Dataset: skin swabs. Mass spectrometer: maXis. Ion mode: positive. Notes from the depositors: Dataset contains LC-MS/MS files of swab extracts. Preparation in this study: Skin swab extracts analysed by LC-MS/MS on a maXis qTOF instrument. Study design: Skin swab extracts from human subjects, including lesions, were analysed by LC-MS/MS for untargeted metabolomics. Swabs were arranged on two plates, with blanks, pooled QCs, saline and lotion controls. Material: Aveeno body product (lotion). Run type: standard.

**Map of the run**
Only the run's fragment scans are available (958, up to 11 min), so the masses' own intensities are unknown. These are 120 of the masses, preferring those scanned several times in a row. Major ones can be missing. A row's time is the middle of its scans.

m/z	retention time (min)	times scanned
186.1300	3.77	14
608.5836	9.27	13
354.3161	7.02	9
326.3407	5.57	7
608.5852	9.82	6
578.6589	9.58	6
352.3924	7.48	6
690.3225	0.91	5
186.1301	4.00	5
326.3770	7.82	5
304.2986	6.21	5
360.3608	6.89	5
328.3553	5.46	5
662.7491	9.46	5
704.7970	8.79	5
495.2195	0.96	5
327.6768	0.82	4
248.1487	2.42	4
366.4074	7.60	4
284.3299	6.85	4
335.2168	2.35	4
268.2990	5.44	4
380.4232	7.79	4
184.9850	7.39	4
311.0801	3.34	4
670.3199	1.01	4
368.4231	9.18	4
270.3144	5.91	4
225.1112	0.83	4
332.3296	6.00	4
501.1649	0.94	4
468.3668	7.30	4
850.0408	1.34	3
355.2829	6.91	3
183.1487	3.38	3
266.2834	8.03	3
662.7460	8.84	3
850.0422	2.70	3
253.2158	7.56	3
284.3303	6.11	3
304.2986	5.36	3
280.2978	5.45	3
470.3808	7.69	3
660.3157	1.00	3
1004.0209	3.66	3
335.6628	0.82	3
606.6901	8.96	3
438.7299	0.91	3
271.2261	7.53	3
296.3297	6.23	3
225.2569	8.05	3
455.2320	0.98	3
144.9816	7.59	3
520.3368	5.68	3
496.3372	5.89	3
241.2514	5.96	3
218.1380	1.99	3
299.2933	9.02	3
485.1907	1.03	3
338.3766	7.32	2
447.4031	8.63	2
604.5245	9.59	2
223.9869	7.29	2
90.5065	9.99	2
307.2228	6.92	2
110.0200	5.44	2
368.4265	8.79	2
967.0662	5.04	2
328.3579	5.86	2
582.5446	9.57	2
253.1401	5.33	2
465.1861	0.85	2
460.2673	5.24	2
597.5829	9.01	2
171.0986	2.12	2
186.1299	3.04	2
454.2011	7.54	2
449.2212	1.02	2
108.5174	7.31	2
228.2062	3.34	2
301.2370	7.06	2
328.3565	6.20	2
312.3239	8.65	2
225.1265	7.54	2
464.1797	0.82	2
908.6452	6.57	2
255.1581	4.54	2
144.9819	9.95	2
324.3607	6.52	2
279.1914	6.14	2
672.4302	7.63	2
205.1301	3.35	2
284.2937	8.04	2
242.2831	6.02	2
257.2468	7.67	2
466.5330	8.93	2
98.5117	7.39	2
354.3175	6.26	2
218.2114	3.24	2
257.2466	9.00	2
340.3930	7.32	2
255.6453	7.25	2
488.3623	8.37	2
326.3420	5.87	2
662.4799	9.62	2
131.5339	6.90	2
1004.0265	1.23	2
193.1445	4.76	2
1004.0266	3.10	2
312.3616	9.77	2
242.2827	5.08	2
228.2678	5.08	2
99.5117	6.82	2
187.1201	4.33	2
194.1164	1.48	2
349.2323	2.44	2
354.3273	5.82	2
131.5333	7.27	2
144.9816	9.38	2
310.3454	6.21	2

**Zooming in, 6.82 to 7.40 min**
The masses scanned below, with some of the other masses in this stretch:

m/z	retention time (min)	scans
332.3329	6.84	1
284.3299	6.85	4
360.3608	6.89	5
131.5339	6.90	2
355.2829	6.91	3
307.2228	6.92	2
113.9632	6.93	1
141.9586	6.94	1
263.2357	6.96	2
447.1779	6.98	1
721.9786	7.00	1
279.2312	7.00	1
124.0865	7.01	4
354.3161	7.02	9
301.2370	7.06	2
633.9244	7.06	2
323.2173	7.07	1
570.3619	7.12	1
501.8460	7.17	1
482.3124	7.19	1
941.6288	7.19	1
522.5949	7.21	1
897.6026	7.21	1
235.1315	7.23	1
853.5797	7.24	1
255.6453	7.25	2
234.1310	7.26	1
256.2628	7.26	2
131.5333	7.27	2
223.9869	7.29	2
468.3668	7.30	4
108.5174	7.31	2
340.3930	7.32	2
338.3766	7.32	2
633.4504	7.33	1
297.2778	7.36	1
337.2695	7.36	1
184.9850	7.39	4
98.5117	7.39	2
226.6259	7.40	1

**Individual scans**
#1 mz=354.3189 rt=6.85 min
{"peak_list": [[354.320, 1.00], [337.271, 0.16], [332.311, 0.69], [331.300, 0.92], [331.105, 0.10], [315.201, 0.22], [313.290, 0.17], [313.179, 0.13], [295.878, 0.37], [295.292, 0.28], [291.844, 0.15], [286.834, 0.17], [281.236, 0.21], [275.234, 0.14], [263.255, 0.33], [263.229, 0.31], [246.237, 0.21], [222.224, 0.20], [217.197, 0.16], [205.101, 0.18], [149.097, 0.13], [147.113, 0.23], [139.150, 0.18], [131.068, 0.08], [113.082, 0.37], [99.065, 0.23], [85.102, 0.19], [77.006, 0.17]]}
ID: Precursor loses C3H9NO2 to 263.255. Small ions: 85.102 C6H13+. No confident formula. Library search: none.

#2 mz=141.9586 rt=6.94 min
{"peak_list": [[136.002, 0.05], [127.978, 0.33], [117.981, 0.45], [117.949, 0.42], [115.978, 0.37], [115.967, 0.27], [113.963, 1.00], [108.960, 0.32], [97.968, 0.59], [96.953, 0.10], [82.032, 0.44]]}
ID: Precursor loses CO to 113.963, CO2 to 97.968. No confident formula. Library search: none.

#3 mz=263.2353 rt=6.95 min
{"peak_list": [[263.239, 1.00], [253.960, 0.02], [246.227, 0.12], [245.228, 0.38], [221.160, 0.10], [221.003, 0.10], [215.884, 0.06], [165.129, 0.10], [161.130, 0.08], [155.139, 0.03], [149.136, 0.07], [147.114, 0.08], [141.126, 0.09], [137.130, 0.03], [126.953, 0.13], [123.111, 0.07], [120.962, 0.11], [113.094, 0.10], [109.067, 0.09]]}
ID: Tentative composition C18H31O+. This scan alone may not settle the call.

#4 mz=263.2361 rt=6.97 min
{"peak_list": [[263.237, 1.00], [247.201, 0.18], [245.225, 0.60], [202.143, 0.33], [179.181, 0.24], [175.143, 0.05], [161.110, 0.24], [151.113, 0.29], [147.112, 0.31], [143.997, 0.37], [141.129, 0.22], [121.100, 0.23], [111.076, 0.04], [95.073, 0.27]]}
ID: Precursor loses H2O to 245.225. Tentative composition C18H31O+. Possibly formed in the source.

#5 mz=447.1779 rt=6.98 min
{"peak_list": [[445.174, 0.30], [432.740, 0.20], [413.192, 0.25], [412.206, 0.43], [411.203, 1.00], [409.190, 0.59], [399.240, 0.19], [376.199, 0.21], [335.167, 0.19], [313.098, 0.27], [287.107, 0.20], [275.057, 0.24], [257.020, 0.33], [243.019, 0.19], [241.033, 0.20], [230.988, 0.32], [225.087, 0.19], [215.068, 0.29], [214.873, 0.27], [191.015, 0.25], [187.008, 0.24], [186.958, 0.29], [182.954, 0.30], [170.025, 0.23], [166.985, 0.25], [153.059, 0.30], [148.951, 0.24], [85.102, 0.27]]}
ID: Precursor loses H2S to 413.192, HCl to 411.203. Small ions: 85.102 C6H13+. No confident formula. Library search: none.

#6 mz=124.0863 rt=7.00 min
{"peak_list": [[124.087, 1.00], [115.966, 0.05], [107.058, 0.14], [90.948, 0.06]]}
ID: Ion C6H10N3+, likely [M+H]+ of C6H9N3; structure open.
Candidates for C6H9N3 [M+H]+, with the chance of each: benzene-1,3,5-triamine, Nc1cc(N)cc(N)c1 (0.35); benzene-1,2,4-triamine, Nc1ccc(N)c(N)c1 (0.14); something else (0.51)

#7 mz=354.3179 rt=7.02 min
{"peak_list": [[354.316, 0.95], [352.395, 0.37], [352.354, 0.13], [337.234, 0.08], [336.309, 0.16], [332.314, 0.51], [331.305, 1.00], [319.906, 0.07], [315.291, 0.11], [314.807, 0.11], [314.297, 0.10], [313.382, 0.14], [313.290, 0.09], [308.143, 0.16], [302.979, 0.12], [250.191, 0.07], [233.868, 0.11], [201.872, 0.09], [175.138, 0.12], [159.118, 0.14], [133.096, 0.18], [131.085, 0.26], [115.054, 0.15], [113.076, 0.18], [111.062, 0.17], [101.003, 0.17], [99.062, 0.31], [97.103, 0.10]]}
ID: Precursor loses H2O to 336.309. Small ions: 133.096 C5H13N2O2+. No confident formula. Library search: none.

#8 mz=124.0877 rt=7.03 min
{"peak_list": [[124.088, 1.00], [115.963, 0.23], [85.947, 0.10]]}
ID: Ion formula C6H10N3+; adduct and structure open. This scan alone may not settle the call.

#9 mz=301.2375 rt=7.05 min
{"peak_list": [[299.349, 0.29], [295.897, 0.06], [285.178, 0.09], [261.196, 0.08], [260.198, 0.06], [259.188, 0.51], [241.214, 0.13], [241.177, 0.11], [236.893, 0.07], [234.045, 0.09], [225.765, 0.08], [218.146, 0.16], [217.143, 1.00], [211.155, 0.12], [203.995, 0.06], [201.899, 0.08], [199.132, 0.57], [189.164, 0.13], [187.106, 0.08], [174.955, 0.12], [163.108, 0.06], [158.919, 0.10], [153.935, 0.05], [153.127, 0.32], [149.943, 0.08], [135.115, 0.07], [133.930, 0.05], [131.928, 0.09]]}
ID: Precursor loses C3H6 to 259.188. Ion C17H33O4+, likely [M+H]+ of C17H32O4; structure open.
Candidates for C17H32O4 [M+H]+, with the chance of each: dipropan-2-yl undecanedioate, CC(C)OC(=O)CCCCCCCCCC(=O)OC(C)C (0.38); dipropan-2-yl 2-(2,5-dimethylhexan-3-yl)propanedioate, CC(C)CC(C(C)C)C(C(=O)OC(C)C)C(=O)OC(C)C (0.04); something else (0.58)

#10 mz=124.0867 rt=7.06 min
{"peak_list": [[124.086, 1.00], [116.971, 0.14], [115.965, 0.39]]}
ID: Ion formula C6H10N3+; adduct and structure open. This scan alone may not settle the call.

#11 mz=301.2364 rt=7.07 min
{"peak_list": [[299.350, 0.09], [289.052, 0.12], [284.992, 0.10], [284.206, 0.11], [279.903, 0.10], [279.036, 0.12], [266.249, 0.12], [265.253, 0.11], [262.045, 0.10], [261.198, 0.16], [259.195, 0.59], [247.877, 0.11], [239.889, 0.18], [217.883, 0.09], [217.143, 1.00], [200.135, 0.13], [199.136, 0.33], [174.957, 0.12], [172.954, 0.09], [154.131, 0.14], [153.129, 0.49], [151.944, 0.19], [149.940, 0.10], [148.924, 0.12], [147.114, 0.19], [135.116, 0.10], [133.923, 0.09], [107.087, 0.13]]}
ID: Ion C17H33O4+, likely [M+H]+ of C17H32O4; structure open. Much of the strong signal is not assigned to this ion.

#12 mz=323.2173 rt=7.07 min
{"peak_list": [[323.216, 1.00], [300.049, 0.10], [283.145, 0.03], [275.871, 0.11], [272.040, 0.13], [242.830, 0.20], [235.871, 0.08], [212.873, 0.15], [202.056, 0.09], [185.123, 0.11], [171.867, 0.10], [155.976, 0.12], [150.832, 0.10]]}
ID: Elutes with scan 9, and together they fit one molecule, C17H32O4, as [M+H]+ there and [M+Na]+ here. That would make the ion C17H32NaO4+.

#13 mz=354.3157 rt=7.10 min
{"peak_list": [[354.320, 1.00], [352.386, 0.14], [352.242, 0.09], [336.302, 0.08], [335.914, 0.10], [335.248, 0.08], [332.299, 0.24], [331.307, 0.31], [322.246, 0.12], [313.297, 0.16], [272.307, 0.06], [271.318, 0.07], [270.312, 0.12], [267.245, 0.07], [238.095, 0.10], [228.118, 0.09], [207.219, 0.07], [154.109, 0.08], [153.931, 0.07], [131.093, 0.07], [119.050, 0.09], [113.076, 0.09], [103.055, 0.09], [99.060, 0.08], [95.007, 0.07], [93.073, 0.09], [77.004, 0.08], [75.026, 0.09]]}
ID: Precursor loses H2O to 336.302. No confident formula. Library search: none.

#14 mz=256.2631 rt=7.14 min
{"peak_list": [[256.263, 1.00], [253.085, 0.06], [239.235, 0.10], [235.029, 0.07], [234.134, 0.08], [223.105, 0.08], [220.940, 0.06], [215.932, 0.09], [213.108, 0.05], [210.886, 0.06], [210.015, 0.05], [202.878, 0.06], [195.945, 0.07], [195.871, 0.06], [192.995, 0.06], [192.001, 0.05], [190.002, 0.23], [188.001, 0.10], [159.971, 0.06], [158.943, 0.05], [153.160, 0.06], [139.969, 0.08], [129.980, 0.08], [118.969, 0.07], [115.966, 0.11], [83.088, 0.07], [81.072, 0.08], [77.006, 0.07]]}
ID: Precursor loses NH3 to 239.235. Tentative composition C16H34NO+.

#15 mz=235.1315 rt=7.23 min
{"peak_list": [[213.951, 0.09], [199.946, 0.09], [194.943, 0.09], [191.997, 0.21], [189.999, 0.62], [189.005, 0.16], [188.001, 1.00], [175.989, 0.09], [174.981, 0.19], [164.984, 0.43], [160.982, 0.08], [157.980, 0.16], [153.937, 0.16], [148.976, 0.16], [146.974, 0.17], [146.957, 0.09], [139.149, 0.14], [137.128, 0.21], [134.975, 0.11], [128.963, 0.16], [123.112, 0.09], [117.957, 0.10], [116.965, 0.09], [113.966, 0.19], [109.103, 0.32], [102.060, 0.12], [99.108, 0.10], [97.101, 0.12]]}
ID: Small ions: 139.149 C10H19+, 109.103 C8H13+, 97.101 C7H13+. No confident formula. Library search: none.

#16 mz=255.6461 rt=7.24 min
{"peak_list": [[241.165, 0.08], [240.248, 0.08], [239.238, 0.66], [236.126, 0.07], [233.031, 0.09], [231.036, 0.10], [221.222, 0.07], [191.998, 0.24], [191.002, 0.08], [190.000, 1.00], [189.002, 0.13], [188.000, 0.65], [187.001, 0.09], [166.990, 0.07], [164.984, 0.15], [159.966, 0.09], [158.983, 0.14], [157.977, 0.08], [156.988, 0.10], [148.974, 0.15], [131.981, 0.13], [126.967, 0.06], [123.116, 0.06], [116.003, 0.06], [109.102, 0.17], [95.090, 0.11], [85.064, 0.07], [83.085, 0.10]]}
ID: No confident formula. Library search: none.

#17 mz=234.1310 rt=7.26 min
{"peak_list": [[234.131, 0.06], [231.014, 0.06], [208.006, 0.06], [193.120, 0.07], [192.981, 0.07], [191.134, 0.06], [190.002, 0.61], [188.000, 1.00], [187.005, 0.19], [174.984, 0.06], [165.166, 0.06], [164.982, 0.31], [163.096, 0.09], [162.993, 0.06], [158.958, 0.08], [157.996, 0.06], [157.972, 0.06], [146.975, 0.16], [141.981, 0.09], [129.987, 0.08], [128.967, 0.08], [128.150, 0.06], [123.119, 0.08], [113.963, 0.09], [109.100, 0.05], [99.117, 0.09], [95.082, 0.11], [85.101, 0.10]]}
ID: Small ions: 123.119 C9H15+, 99.117 C7H15+, 85.101 C6H13+. No confident formula. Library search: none.

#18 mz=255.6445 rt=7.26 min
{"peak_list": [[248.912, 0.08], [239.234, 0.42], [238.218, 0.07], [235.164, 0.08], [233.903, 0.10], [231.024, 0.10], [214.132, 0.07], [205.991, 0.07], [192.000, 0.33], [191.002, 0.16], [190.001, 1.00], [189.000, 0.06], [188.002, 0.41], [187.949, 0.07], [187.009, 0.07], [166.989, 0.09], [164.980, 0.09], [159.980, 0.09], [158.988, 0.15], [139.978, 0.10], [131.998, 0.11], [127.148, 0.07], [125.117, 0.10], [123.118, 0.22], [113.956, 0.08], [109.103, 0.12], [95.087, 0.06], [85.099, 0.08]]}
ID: No confident formula. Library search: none.

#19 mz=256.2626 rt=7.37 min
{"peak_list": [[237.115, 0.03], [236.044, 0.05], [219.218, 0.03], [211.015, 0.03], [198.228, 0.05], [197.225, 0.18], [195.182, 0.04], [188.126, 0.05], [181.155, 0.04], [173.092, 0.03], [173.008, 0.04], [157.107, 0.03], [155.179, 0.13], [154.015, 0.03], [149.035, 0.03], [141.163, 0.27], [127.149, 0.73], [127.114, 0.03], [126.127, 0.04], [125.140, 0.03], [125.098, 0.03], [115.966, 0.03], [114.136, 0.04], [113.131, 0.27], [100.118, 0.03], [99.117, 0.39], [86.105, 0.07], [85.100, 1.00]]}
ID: Ion formula C16H34NO+; adduct and structure open.

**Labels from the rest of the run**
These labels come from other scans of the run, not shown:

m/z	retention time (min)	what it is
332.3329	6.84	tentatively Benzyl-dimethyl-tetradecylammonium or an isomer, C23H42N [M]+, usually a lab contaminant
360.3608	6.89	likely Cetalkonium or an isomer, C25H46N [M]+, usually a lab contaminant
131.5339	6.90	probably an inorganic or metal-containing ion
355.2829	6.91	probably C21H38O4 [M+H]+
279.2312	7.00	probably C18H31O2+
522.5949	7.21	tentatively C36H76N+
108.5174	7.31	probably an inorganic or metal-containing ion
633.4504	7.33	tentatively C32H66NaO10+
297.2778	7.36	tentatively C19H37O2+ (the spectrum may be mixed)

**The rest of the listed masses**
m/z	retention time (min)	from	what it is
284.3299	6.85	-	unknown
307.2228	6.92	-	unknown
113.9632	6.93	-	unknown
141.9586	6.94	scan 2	unknown
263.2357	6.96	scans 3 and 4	tentatively C18H31O+
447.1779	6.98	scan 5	unknown
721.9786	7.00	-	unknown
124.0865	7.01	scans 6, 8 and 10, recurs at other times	probably C6H9N3 [M+H]+ (perhaps background, or a peak's tail)
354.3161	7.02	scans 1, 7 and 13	unknown
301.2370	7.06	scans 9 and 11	probably C17H32O4 [M+H]+
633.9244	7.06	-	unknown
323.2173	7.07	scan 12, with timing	probably [M+Na]+ of the molecule that gives 301.2370 (C17H32O4)
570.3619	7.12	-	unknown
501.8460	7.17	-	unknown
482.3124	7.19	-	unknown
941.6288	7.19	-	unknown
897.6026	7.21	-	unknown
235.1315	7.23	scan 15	unknown
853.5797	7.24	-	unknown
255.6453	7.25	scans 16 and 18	unknown
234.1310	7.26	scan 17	unknown
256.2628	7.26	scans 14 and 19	tentatively C16H34NO+
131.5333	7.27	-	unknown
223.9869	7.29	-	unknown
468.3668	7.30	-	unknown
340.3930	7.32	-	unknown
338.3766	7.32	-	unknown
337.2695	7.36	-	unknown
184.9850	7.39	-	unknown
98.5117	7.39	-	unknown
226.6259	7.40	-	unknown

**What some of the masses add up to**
- At 7.06 min, 2 masses probably come from one molecule, C17H32O4: 301.2370 [M+H]+ and 323.2173 [M+Na]+.